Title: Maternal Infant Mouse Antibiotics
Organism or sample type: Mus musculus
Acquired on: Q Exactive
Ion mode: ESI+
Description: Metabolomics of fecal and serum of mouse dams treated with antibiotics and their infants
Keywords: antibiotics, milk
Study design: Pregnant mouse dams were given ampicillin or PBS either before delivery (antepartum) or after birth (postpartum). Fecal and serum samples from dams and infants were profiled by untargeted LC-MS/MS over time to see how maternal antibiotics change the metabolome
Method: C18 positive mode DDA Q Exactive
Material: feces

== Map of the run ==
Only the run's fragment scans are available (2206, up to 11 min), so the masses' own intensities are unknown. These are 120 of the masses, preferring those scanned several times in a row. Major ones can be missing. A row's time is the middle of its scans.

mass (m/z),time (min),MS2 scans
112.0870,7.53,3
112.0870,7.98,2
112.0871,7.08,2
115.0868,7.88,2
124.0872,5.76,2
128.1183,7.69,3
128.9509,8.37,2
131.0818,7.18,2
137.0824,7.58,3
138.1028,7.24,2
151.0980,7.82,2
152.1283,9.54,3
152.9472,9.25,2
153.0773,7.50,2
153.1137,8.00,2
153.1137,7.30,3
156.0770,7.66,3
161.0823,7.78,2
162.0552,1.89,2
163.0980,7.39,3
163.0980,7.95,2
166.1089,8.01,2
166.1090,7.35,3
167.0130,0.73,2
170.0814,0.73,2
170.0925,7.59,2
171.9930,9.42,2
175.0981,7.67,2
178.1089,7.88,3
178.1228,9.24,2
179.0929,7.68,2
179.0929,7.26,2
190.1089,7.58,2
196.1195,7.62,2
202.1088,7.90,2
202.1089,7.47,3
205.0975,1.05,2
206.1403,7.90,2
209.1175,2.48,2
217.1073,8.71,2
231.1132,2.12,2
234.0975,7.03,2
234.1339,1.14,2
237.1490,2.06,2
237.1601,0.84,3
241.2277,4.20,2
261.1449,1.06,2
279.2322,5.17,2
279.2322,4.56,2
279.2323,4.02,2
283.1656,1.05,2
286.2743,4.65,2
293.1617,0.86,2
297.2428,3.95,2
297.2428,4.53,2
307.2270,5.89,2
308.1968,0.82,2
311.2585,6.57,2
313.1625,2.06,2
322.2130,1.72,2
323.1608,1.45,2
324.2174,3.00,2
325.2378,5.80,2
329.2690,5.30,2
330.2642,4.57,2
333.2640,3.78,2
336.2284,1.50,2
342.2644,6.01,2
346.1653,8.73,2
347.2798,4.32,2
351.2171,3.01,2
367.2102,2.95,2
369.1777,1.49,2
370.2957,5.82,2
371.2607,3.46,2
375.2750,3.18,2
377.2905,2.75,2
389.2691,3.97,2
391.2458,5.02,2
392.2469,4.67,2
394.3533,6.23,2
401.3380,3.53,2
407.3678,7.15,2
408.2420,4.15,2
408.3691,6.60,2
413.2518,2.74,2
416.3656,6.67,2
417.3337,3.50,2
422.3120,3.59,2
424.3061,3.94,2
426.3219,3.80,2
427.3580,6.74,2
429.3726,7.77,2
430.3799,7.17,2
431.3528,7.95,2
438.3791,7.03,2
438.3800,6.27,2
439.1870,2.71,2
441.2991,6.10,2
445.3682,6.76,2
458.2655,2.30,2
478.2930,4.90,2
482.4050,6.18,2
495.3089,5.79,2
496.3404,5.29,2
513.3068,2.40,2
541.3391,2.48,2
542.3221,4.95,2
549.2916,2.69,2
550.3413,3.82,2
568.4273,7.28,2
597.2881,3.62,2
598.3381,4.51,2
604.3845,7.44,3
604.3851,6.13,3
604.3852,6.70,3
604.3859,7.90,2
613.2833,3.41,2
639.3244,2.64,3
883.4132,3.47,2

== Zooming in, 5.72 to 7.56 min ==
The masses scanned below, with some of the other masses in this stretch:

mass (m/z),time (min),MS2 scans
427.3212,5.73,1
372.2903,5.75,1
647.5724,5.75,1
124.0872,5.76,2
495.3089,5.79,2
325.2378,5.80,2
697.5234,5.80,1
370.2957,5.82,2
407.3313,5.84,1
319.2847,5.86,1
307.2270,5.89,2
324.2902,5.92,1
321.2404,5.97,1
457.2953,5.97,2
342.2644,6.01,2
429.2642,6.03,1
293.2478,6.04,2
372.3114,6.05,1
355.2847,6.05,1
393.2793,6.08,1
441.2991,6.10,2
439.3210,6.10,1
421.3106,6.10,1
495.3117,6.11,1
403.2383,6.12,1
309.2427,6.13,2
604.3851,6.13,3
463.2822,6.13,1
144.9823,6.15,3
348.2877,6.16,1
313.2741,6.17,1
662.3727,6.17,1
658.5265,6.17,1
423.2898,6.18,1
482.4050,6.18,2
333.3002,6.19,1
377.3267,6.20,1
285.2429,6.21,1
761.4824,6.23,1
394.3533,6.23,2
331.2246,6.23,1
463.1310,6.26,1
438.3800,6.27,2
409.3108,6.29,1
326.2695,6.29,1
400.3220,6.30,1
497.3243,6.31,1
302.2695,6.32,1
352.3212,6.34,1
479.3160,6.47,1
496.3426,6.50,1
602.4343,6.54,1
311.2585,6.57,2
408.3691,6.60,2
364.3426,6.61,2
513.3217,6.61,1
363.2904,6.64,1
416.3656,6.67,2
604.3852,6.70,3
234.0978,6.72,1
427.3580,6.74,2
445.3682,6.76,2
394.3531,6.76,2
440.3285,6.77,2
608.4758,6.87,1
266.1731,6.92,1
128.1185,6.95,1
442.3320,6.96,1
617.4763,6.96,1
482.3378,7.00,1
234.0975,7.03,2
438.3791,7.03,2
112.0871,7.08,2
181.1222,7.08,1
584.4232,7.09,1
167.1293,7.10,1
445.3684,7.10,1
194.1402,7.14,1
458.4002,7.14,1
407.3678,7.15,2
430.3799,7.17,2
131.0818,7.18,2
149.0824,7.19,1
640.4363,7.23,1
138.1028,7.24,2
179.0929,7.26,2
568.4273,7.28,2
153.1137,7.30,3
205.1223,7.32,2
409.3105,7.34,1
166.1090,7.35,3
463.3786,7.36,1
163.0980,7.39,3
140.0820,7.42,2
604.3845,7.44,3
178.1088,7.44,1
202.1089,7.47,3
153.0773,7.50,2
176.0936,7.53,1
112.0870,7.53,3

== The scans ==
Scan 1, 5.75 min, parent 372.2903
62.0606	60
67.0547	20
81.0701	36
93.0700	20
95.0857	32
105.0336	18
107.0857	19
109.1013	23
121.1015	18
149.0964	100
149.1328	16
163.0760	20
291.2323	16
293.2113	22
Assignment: Fragments are those of a N-acylethanolamine. Mass fits NAE 22:6, C24H37NO2, as [M+H]+. The chain is known only by its carbons and double bonds.
Annotated peaks: 62.0606 C2H8NO+ | 67.0547 C5H7+ | 81.0701 C6H9+ | 93.0700 C7H9+ | 95.0857 C7H11+ | 105.0336 C7H5O+ | 107.0857 C8H11+ | 109.1013 C8H13+ | 149.0964 C10H13O+ | 149.1328 C11H17+ | 163.0760 C10H11O2+ | 291.2323 C19H31O2+ (loss of C5H7N)

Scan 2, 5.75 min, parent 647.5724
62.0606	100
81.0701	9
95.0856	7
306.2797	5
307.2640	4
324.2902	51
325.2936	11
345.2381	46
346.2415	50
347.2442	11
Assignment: Ion formula C40H75N2O4+; adduct and structure open. Estimated probability 0.94.
Annotated peaks: 62.0606 C2H8NO+ | 81.0701 C6H9+ | 95.0856 C7H11+ | 306.2797 C20H36NO+ | 307.2640 C20H35O2+ | 324.2902 C20H38NO2+

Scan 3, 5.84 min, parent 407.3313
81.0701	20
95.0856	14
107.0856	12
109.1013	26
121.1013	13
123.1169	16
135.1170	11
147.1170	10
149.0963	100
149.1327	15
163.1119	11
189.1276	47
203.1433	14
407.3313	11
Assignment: Best ion formula, uncertain: C29H43O+. Another ion of the same compound would help confirm this. Estimated probability 0.88.
Annotated peaks: 81.0701 C6H9+ | 95.0856 C7H11+ | 107.0856 C8H11+ | 109.1013 C8H13+ | 123.1169 C9H15+ | 135.1170 C10H15+ | 147.1170 C11H15+ | 149.0963 C10H13O+ | 149.1327 C11H17+ | 163.1119 C11H15O+ | 189.1276 C13H17O+ | 203.1433 C14H19O+ | 407.3313 C29H43O+ (precursor)

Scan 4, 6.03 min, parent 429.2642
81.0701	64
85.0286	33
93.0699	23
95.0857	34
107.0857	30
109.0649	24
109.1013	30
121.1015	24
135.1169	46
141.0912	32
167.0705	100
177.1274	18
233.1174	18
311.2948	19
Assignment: Precursor ion composition C26H37O5+; no structure assigned.
Annotated peaks: 81.0701 C6H9+ | 85.0286 C4H5O2+ | 93.0699 C7H9+ | 95.0857 C7H11+ | 107.0857 C8H11+ | 109.0649 C7H9O+ | 109.1013 C8H13+ | 135.1169 C10H15+ | 141.0912 C8H13O2+ | 167.0705 C9H11O3+ | 177.1274 C12H17O+ | 233.1174 C14H17O3+

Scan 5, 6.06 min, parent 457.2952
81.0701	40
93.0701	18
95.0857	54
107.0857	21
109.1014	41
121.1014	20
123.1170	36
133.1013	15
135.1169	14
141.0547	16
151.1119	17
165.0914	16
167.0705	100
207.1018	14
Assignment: Best ion formula, uncertain: C28H41O5+. Estimated probability 0.78.
Annotated peaks: 81.0701 C6H9+ | 93.0701 C7H9+ | 95.0857 C7H11+ | 107.0857 C8H11+ | 109.1014 C8H13+ | 123.1170 C9H15+ | 133.1013 C10H13+ | 135.1169 C10H15+ | 141.0547 C7H9O3+ | 151.1119 C10H15O+ | 165.0914 C10H13O2+ | 167.0705 C9H11O3+ | 207.1018 C12H15O3+

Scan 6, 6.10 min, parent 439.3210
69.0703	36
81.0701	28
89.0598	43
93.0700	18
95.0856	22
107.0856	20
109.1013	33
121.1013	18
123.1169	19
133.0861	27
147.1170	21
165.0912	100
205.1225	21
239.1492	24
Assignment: Best ion formula, uncertain: C29H43O3+. Estimated probability 0.83.
Annotated peaks: 69.0703 C5H9+ | 81.0701 C6H9+ | 93.0700 C7H9+ | 95.0856 C7H11+ | 107.0856 C8H11+ | 109.1013 C8H13+ | 123.1169 C9H15+ | 147.1170 C11H15+ | 165.0912 C10H13O2+ | 205.1225 C13H17O2+

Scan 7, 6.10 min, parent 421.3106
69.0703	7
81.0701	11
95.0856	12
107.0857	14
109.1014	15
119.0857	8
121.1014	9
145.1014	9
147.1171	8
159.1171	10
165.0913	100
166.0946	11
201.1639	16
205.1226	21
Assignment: Best ion formula, uncertain: C29H41O2+. Estimated probability 0.76.
Ranked candidates: 0.19 CC(C)=CCCC(C)=CC=CC(C)=CC=CC1(C)CCc2c(C)c(O)c(C)c(C)c2O1 as [M+H]+ | 0.05 COc1cc(C)c(OC)c(CC=C(C)CC(O)C=C(C)CCC=C(C)C(O)CC=C(C)C)c1 as [M+H-2H2O]+ (in silico) | 0.03 CC(=CCCC(C)=CCCC1(C)CCc2c(C)c(O)c(C)c(C)c2O1)CCC=C(CO)CO as [M+H-2H2O]+ | 0.73 not listed
Annotated peaks: 69.0703 C5H9+ | 81.0701 C6H9+ | 95.0856 C7H11+ | 107.0857 C8H11+ | 109.1014 C8H13+ | 119.0857 C9H11+ | 145.1014 C11H13+ | 147.1171 C11H15+ | 159.1171 C12H15+ | 165.0913 C10H13O2+ | 201.1639 C15H21+ | 205.1226 C13H17O2+

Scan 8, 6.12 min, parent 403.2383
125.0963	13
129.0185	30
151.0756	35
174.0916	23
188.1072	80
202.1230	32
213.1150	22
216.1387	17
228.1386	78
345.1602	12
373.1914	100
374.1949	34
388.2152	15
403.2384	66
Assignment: Tentative formulas, best first: C26H31N2O2+ 0.74. If right, neutral C26H30N2O2, [M+H]+. If C26H31N2O2+: peaks explained: 373.1914 C24H25N2O2+, 345.1602 C22H21N2O2+, 228.1386 C15H18NO+, 216.1387 C14H18NO+, 202.1230 C13H16NO+, 188.1072 C12H14NO+, 174.0916 C11H12NO+, 151.0756 C9H11O2+, 125.0963 C8H13O+.

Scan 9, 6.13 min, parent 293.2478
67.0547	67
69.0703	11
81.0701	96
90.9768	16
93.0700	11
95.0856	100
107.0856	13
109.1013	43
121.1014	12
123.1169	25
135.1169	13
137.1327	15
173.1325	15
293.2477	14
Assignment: Tentatively the lipid FA 18:3 methyl ester (C19H32O2, [M+H]+). Estimated probability 0.84.
Annotated peaks: 67.0547 C5H7+ | 69.0703 C5H9+ | 81.0701 C6H9+ | 93.0700 C7H9+ | 95.0856 C7H11+ | 107.0856 C8H11+ | 109.1013 C8H13+ | 123.1169 C9H15+ | 135.1169 C10H15+ | 137.1327 C10H17+ | 293.2477 C19H33O2+ (precursor)

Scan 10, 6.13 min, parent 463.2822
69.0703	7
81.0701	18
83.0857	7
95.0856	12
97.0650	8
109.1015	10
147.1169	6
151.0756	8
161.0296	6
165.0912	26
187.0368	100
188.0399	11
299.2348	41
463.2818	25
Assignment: Best ion formula, uncertain: C28H40NaO4+. Estimated probability 0.59.
Annotated peaks: 69.0703 C5H9+ | 81.0701 C6H9+ | 83.0857 C6H11+ | 95.0856 C7H11+ | 97.0650 C6H9O+ | 109.1015 C8H13+ | 147.1169 C11H15+ | 151.0756 C9H11O2+ | 165.0912 C10H13O2+ | 187.0368 C9H8NaO3+ | 299.2348 C19H32NaO+ | 463.2818 C28H40NaO4+ (precursor)

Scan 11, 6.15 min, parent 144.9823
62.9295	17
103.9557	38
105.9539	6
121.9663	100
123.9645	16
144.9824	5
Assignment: Likely inorganic or metal-containing ion. Estimated probability 0.80.

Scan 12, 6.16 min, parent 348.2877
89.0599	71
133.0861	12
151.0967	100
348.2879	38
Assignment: Low-mass fragments fit 151.0967 C6H15O4+, 133.0861 C6H13O3+, 89.0599 C4H9O2+.

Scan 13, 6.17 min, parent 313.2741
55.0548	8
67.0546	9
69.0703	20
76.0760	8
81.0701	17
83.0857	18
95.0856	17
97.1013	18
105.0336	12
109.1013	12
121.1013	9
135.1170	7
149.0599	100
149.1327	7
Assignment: Ion formula C19H37O3+; adduct and structure open.

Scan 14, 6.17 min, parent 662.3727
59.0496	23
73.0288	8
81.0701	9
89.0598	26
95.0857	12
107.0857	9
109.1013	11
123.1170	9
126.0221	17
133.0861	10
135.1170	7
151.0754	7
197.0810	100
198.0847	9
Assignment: Best ion formula, uncertain: C36H56NO8S+. Estimated probability 0.71.
Ranked candidates for C36H55NO8S [M+H]+: 0.11 COc1c(O)c(C)c(CC=C(C)CCC=C(C)CCC=C(C)CCC=C(C)CCC=C(C)C(=O)NCCS(=O)(=O)O)c(O)c1OC (in silico) | 0.89 not listed
Annotated peaks: 59.0496 C3H7O+ | 73.0288 C3H5O2+ | 81.0701 C6H9+ | 95.0857 C7H11+ | 107.0857 C8H11+ | 109.1013 C8H13+ | 123.1170 C9H15+ | 126.0221 C2H8NO3S+ | 135.1170 C10H15+ | 151.0754 C9H11O2+ | 197.0810 C10H13O4+

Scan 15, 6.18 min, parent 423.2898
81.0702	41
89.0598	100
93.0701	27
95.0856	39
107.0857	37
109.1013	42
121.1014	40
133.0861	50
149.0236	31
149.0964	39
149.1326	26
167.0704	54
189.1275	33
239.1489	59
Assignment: Best ion formula, uncertain: C28H39O3+. Estimated probability 0.59.
Annotated peaks: 81.0702 C6H9+ | 93.0701 C7H9+ | 95.0856 C7H11+ | 107.0857 C8H11+ | 109.1013 C8H13+ | 149.0236 C8H5O3+ | 149.0964 C10H13O+ | 149.1326 C11H17+ | 167.0704 C9H11O3+ | 189.1275 C13H17O+

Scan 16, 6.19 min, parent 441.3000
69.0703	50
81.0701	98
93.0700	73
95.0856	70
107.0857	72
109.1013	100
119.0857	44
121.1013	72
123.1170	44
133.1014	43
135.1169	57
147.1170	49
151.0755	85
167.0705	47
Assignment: Best ion formula, uncertain: C28H41O4+. Estimated probability 0.69.
Ranked candidates for C28H40O4 [M+H]+: 0.33 13'-carboxy-gamma-tocotrienol, CC(=CCCC(C)=CCCC1(C)CCc2cc(O)c(C)c(C)c2O1)CCC=C(C)C(=O)O | 0.05 CC(=CCCC1(C)CCc2cc(O)cc(C)c2O1)CCC=C(C)CC(C)C=C(C)C(=O)O | 0.03 CC(=CCCC(C)=CCCC1(C)CCc2c(C)c(O)cc(C)c2O1)CCC=C(C)C(=O)O | 0.59 not listed
Annotated peaks: 69.0703 C5H9+ | 81.0701 C6H9+ | 93.0700 C7H9+ | 95.0856 C7H11+ | 107.0857 C8H11+ | 109.1013 C8H13+ | 119.0857 C9H11+ | 123.1170 C9H15+ | 133.1014 C10H13+ | 135.1169 C10H15+ | 147.1170 C11H15+ | 151.0755 C9H11O2+ | 167.0705 C9H11O3+

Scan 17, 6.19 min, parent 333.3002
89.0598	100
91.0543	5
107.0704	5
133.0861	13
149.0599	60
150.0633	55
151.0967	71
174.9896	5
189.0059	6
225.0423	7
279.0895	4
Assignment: [M+H]+ of C19H40O4; a weak lead is 2-[2-(2-tridecoxyethoxy)ethoxy]ethanol, CCCCCCCCCCCCCOCCOCCOCCO or something close to it. This scan alone may not settle the call. Estimated probability 0.57.
Annotated peaks: 91.0543 C7H7+ | 107.0704 C4H11O3+ | 151.0967 C6H15O4+

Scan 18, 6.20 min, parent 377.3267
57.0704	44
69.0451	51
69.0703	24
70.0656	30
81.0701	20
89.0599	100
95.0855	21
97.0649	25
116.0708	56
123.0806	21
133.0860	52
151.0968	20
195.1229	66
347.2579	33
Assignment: Low-mass fragments fit 151.0968 C6H15O4+, 133.0860 C6H13O3+, 123.0806 C8H11O+, 116.0708 C5H10NO2+, 97.0649 C6H9O+, 95.0855 C7H11+, 89.0599 C4H9O2+, 81.0701 C6H9+, 70.0656 C4H8N+, 69.0703 C5H9+, 69.0451 C3H5N2+, 57.0704 C4H9+.

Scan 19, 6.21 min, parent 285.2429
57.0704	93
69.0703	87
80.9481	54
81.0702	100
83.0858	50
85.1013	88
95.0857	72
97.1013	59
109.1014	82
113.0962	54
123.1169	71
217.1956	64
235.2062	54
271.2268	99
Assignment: C17H33O3+; most likely C17H32O3 as [M+H]+. No structure assigned. Estimated probability 0.82.
Annotated peaks: 57.0704 C4H9+ | 69.0703 C5H9+ | 81.0702 C6H9+ | 83.0858 C6H11+ | 85.1013 C6H13+ | 95.0857 C7H11+ | 97.1013 C7H13+ | 109.1014 C8H13+ | 113.0962 C7H13O+ | 123.1169 C9H15+ | 217.1956 C16H25+ | 235.2062 C16H27O+ | 271.2268 C16H31O3+ (loss of CH2)

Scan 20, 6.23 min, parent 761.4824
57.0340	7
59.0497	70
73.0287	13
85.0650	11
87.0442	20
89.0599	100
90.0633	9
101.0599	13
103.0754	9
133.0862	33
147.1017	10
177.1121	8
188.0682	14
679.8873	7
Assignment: C42H66N4NaO7+; most likely C42H66N4O7 as [M+Na]+. No structure assigned. Another ion of the same compound would help confirm this. Estimated probability 0.86.
Annotated peaks: 57.0340 C3H5O+ | 59.0497 C3H7O+ | 73.0287 C3H5O2+ | 85.0650 C5H9O+ | 87.0442 C4H7O2+ | 101.0599 C5H9O2+ | 103.0754 C5H11O2+ | 147.1017 C7H15O3+ | 188.0682 C9H11NNaO2+

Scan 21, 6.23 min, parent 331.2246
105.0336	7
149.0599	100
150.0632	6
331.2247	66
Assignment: Best ion formula, uncertain: C19H32NaO3+. Another ion of the same compound would help confirm this. Estimated probability 0.83.
Annotated peaks: 105.0336 C7H5O+ | 149.0599 C9H9O2+ | 331.2247 C19H32NaO3+ (precursor)

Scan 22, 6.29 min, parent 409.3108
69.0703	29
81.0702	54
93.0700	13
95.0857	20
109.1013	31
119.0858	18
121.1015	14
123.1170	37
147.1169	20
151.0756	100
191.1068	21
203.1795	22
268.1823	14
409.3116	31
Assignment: Best ion formula, uncertain: C28H41O2+. Estimated probability 0.53.
Annotated peaks: 69.0703 C5H9+ | 81.0702 C6H9+ | 93.0700 C7H9+ | 95.0857 C7H11+ | 109.1013 C8H13+ | 119.0858 C9H11+ | 123.1170 C9H15+ | 147.1169 C11H15+ | 151.0756 C9H11O2+ | 191.1068 C12H15O2+ | 203.1795 C15H23+ | 268.1823 C19H24O+• | 409.3116 C28H41O2+ (precursor)

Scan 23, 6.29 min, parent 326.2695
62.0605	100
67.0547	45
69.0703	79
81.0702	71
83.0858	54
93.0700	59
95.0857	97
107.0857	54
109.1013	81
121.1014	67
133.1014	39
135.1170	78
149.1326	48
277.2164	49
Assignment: Ion formula C19H36NO3+; adduct and structure open. Estimated probability 1.00.
Annotated peaks: 62.0605 C2H8NO+ | 67.0547 C5H7+ | 69.0703 C5H9+ | 81.0702 C6H9+ | 83.0858 C6H11+ | 93.0700 C7H9+ | 95.0857 C7H11+ | 107.0857 C8H11+ | 109.1013 C8H13+ | 133.1014 C10H13+ | 135.1170 C10H15+ | 149.1326 C11H17+ | 277.2164 C18H29O2+

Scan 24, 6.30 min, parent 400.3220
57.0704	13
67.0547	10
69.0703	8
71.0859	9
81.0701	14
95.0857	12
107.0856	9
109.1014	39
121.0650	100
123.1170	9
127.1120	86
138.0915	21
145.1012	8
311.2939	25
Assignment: Ion formula C26H42NO2+; adduct and structure open. Estimated probability 0.99.
Annotated peaks: 57.0704 C4H9+ | 67.0547 C5H7+ | 69.0703 C5H9+ | 71.0859 C5H11+ | 81.0701 C6H9+ | 95.0857 C7H11+ | 107.0856 C8H11+ | 109.1014 C8H13+ | 121.0650 C8H9O+ | 123.1170 C9H15+ | 127.1120 C8H15O+ | 138.0915 C8H12NO+ | 145.1012 C11H13+

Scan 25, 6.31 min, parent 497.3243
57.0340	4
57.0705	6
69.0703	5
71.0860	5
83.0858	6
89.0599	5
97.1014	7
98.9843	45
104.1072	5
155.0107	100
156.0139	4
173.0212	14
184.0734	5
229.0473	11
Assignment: [M+H]+ of LPG O-18:1, C24H49O8P. Estimated probability 0.94.
Annotated peaks: 57.0340 C3H5O+ | 57.0705 C4H9+ | 69.0703 C5H9+ | 71.0860 C5H11+ | 83.0858 C6H11+ | 89.0599 C4H9O2+ | 97.1014 C7H13+ | 98.9843 H4O4P+ | 155.0107 C3H8O5P+ | 173.0212 C3H10O6P+ | 229.0473 C6H14O7P+

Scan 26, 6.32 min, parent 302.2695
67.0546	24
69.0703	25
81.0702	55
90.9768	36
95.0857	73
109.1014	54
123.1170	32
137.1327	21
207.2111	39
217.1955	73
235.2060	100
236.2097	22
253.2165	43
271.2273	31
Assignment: C17H36NO3+; most likely C17H32O3 as [M+NH4]+. No structure assigned. Estimated probability 0.99.
Annotated peaks: 67.0546 C5H7+ | 69.0703 C5H9+ | 81.0702 C6H9+ | 95.0857 C7H11+ | 109.1014 C8H13+ | 123.1170 C9H15+ | 137.1327 C10H17+ | 207.2111 C15H27+ | 217.1955 C16H25+ | 235.2060 C16H27O+ | 253.2165 C16H29O2+ | 271.2273 C16H31O3+ (loss of CH5N)

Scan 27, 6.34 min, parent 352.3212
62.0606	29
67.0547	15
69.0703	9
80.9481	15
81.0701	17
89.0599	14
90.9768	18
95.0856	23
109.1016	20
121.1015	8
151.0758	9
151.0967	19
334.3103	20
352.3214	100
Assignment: N-acylethanolamine; NAE 20:2; C22H41NO2; [M+H]+. The chain is known only by its carbons and double bonds.
Annotated peaks: 62.0606 C2H8NO+ | 67.0547 C5H7+ | 69.0703 C5H9+ | 81.0701 C6H9+ | 95.0856 C7H11+ | 109.1016 C8H13+ | 151.0758 C9H11O2+ | 334.3103 C22H40NO+ (loss of H2O) | 352.3214 C22H42NO2+ (precursor)

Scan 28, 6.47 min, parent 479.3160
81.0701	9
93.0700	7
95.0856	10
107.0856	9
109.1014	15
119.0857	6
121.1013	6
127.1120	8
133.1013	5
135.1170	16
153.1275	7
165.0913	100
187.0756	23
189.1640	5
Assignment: Best ion formula, uncertain: C31H43O4+. Another ion of the same compound would help confirm this. Estimated probability 0.85.
Annotated peaks: 81.0701 C6H9+ | 93.0700 C7H9+ | 95.0856 C7H11+ | 107.0856 C8H11+ | 109.1014 C8H13+ | 119.0857 C9H11+ | 127.1120 C8H15O+ | 133.1013 C10H13+ | 135.1170 C10H15+ | 153.1275 C10H17O+ | 165.0913 C10H13O2+ | 187.0756 C12H11O2+ | 189.1640 C14H21+

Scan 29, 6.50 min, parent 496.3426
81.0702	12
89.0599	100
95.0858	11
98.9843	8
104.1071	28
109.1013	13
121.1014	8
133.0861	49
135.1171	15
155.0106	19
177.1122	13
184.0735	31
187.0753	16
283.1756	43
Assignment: Ion formula C24H51NO7P+; adduct and structure open. Estimated probability 0.98.
Annotated peaks: 81.0702 C6H9+ | 95.0858 C7H11+ | 98.9843 H4O4P+ | 104.1071 C5H14NO+ | 109.1013 C8H13+ | 135.1171 C10H15+ | 155.0106 C3H8O5P+ | 184.0735 C5H15NO4P+ | 187.0753 C12H11O2+

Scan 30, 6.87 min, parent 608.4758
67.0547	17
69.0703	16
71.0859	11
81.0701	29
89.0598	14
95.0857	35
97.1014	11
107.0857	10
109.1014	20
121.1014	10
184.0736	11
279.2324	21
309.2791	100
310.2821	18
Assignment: Low-mass fragments fit 109.1014 C8H13+, 107.0857 C8H11+, 97.1014 C7H13+, 95.0857 C7H11+, 89.0598 C4H9O2+, 81.0701 C6H9+, 71.0859 C5H11+, 69.0703 C5H9+, 67.0547 C5H7+.

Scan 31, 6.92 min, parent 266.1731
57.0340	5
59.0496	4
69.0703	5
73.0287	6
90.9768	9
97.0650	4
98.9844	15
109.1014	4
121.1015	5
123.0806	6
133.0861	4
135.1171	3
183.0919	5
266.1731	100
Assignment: Ion formula C13H25NNaO3+; adduct and structure open. Another ion of the same compound would help confirm this. Estimated probability 0.93.
Annotated peaks: 57.0340 C3H5O+ | 59.0496 C3H7O+ | 69.0703 C5H9+ | 73.0287 C3H5O2+ | 97.0650 C6H9O+ | 109.1014 C8H13+ | 123.0806 C8H11O+ | 135.1171 C10H15+ | 266.1731 C13H25NNaO3+ (precursor)

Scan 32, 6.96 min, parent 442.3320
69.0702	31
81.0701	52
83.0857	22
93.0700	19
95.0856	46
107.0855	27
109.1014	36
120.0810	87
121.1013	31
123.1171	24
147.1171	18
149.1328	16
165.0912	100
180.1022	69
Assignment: C28H44NO3+; most likely C28H43NO3 as [M+H]+. No structure assigned. Estimated probability 0.94.
Annotated peaks: 69.0702 C5H9+ | 81.0701 C6H9+ | 83.0857 C6H11+ | 93.0700 C7H9+ | 95.0856 C7H11+ | 107.0855 C8H11+ | 109.1014 C8H13+ | 120.0810 C8H10N+ | 123.1171 C9H15+ | 147.1171 C11H15+ | 149.1328 C11H17+ | 165.0912 C10H13O2+ | 180.1022 C10H14NO2+

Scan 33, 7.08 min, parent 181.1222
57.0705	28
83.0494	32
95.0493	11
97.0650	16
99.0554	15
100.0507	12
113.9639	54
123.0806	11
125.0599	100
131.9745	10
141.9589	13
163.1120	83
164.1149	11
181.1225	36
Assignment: C11H17O2+; most likely C11H16O2 as [M+H]+. No structure assigned. Estimated probability 0.92.
Ranked candidates for C11H16O2 [M+H]+: 0.11 Dihydroactinidiolide, CC1(C)CCCC2(C)OC(=O)C=C12 | 0.07 2,2-dimethyl-5,6,7,8-tetrahydro-3H-chromen-4-one, CC1(C)CC(=O)C2=C(CCCC2)O1 | 0.05 5,5-dimethyl-4-prop-2-enylcyclohexane-1,3-dione, C=CCC1C(=O)CC(=O)CC1(C)C | 0.03 2,2-dimethyl-4,5,6,7-tetrahydro-3H-chromen-8-one, CC1(C)CCC2=C(O1)C(=O)CCC2 | 0.03 4-acetyl-3,5,5-trimethylcyclohex-2-en-1-one, CC(=O)C1C(C)=CC(=O)CC1(C)C | 0.71 not listed
Annotated peaks: 57.0705 C4H9+ | 83.0494 C5H7O+ (loss of C6H10O) | 95.0493 C6H7O+ (loss of C5H10O) | 97.0650 C6H9O+ (loss of C5H8O) | 123.0806 C8H11O+ (loss of C3H6O) | 125.0599 C7H9O2+ (loss of C4H8) | 163.1120 C11H15O+ (loss of H2O) | 181.1225 C11H17O2+ (precursor)

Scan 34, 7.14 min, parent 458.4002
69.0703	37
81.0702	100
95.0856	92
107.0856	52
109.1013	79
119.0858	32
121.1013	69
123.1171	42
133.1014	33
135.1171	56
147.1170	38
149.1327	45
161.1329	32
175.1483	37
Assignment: C30H52NO2+; most likely C30H48O2 as [M+NH4]+. No structure assigned. Estimated probability 0.92.
Annotated peaks: 69.0703 C5H9+ | 81.0702 C6H9+ | 95.0856 C7H11+ | 107.0856 C8H11+ | 109.1013 C8H13+ | 119.0858 C9H11+ | 123.1171 C9H15+ | 133.1014 C10H13+ | 135.1171 C10H15+ | 147.1170 C11H15+ | 149.1327 C11H17+ | 161.1329 C12H17+ | 175.1483 C13H19+

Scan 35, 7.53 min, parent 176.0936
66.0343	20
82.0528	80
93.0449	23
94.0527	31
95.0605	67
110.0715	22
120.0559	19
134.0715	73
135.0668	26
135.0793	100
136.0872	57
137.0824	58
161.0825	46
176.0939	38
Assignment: Ion formula C8H10N5+; adduct and structure open. Estimated probability 0.99.
Annotated peaks: 66.0343 C4H4N+ | 93.0449 C5H5N2+ (loss of C3H5N3) | 94.0527 C5H6N2+• | 95.0605 C5H7N2+ (loss of C3H3N3) | 110.0715 C5H8N3+ (loss of C3H2N2) | 120.0559 C6H6N3+ (loss of C2H4N2) | 134.0715 C7H8N3+ (loss of CH2N2) | 135.0668 C6H7N4+ (loss of C2H3N) | 135.0793 C7H9N3+• | 136.0872 C7H10N3+ (loss of CN2) | 137.0824 C6H9N4+ (loss of C2HN) | 176.0939 C8H10N5+ (precursor)

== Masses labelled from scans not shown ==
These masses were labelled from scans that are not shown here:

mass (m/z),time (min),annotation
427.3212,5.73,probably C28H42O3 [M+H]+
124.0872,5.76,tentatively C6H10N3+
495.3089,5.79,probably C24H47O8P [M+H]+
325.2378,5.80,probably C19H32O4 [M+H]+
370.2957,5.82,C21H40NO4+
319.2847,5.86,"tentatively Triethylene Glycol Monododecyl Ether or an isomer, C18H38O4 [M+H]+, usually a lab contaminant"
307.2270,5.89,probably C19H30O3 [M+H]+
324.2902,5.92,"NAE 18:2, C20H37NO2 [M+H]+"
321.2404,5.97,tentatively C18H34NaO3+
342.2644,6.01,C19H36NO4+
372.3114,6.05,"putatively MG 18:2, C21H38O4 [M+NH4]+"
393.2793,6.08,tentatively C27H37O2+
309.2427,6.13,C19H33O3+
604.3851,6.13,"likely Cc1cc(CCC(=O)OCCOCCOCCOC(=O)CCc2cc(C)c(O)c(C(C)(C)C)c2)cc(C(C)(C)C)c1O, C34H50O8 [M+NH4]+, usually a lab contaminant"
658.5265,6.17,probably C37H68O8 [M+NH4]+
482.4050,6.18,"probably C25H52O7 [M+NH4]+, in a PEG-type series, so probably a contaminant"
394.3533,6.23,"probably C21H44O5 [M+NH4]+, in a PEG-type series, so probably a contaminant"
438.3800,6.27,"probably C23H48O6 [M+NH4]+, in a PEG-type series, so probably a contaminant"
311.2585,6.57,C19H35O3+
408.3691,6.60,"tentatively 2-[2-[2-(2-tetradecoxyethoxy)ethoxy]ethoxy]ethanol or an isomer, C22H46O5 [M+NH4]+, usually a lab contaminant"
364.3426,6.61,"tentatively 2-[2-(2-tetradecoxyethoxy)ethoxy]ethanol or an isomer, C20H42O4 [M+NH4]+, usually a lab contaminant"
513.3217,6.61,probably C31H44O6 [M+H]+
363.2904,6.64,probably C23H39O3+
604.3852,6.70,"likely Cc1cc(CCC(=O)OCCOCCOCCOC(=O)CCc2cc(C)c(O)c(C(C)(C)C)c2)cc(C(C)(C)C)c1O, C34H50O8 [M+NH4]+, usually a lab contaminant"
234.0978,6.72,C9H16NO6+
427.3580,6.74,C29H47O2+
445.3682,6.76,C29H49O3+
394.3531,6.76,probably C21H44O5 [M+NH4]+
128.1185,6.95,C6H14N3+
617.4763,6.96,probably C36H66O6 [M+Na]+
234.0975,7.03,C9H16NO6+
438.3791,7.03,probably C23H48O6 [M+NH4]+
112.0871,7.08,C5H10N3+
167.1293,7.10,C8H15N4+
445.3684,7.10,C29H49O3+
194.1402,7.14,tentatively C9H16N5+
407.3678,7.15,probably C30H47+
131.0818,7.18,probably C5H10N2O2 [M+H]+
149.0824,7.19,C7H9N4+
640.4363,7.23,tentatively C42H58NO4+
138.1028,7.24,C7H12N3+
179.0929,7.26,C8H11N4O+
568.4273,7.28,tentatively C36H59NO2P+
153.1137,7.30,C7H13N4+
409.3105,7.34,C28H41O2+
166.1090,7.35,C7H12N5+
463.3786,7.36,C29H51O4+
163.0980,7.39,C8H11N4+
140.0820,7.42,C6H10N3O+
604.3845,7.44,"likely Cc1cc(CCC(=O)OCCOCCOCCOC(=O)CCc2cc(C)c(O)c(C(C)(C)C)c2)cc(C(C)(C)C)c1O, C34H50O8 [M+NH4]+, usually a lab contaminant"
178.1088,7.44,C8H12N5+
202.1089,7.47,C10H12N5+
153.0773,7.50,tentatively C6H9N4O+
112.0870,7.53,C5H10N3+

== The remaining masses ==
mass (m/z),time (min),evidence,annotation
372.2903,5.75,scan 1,"NAE 22:6, C24H37NO2 [M+H]+"
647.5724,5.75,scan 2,C40H75N2O4+
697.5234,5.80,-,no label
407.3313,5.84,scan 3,tentatively C29H43O+
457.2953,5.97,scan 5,tentatively C28H41O5+
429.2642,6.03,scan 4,C26H37O5+
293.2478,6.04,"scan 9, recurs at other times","tentatively FA 18:3 methyl ester, C19H32O2 [M+H]+ (perhaps background, or a peak's tail)"
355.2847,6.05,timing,probably [M+H]+ of the molecule that gives 372.3114 (putatively MG 18:2)
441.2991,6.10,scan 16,tentatively C28H41O4+
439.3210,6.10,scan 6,tentatively C29H43O3+
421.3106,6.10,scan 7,tentatively C29H41O2+
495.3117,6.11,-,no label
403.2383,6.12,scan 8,no label
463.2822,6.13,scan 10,tentatively C28H40NaO4+
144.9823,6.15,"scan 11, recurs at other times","probably an inorganic or metal-containing ion (perhaps background, or a peak's tail)"
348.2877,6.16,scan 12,no label
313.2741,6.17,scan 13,probably C19H37O3+
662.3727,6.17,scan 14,tentatively C36H56NO8S+
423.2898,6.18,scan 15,tentatively C28H39O3+
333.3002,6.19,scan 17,"tentatively 2-[2-(2-tridecoxyethoxy)ethoxy]ethanol or an isomer, C19H40O4 [M+H]+, usually a lab contaminant"
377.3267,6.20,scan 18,no label
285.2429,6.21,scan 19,probably C17H32O3 [M+H]+
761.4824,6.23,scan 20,probably C42H66N4O7 [M+Na]+
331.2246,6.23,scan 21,tentatively C19H32NaO3+
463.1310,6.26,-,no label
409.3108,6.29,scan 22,tentatively C28H41O2+
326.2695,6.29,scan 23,C19H36NO3+
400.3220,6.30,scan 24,C26H42NO2+
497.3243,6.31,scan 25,"LPG O-18:1, C24H49O8P [M+H]+"
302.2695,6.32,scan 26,probably C17H32O3 [M+NH4]+
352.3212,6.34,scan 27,"NAE 20:2, C22H41NO2 [M+H]+"
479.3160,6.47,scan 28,tentatively C31H43O4+
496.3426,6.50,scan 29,C24H51NO7P+
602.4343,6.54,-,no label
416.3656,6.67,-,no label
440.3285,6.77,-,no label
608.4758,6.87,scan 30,no label
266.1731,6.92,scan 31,probably C13H25NNaO3+
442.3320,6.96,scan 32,probably C28H43NO3 [M+H]+
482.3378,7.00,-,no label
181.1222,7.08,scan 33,probably C11H16O2 [M+H]+
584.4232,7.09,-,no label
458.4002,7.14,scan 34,probably C30H48O2 [M+NH4]+
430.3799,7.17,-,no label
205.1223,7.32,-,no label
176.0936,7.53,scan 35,C8H10N5+

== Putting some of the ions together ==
- At 6.05 min, 2 masses probably come from one molecule, putatively MG 18:2 (C21H38O4): 372.3114 [M+NH4]+ and 355.2847 [M+H]+.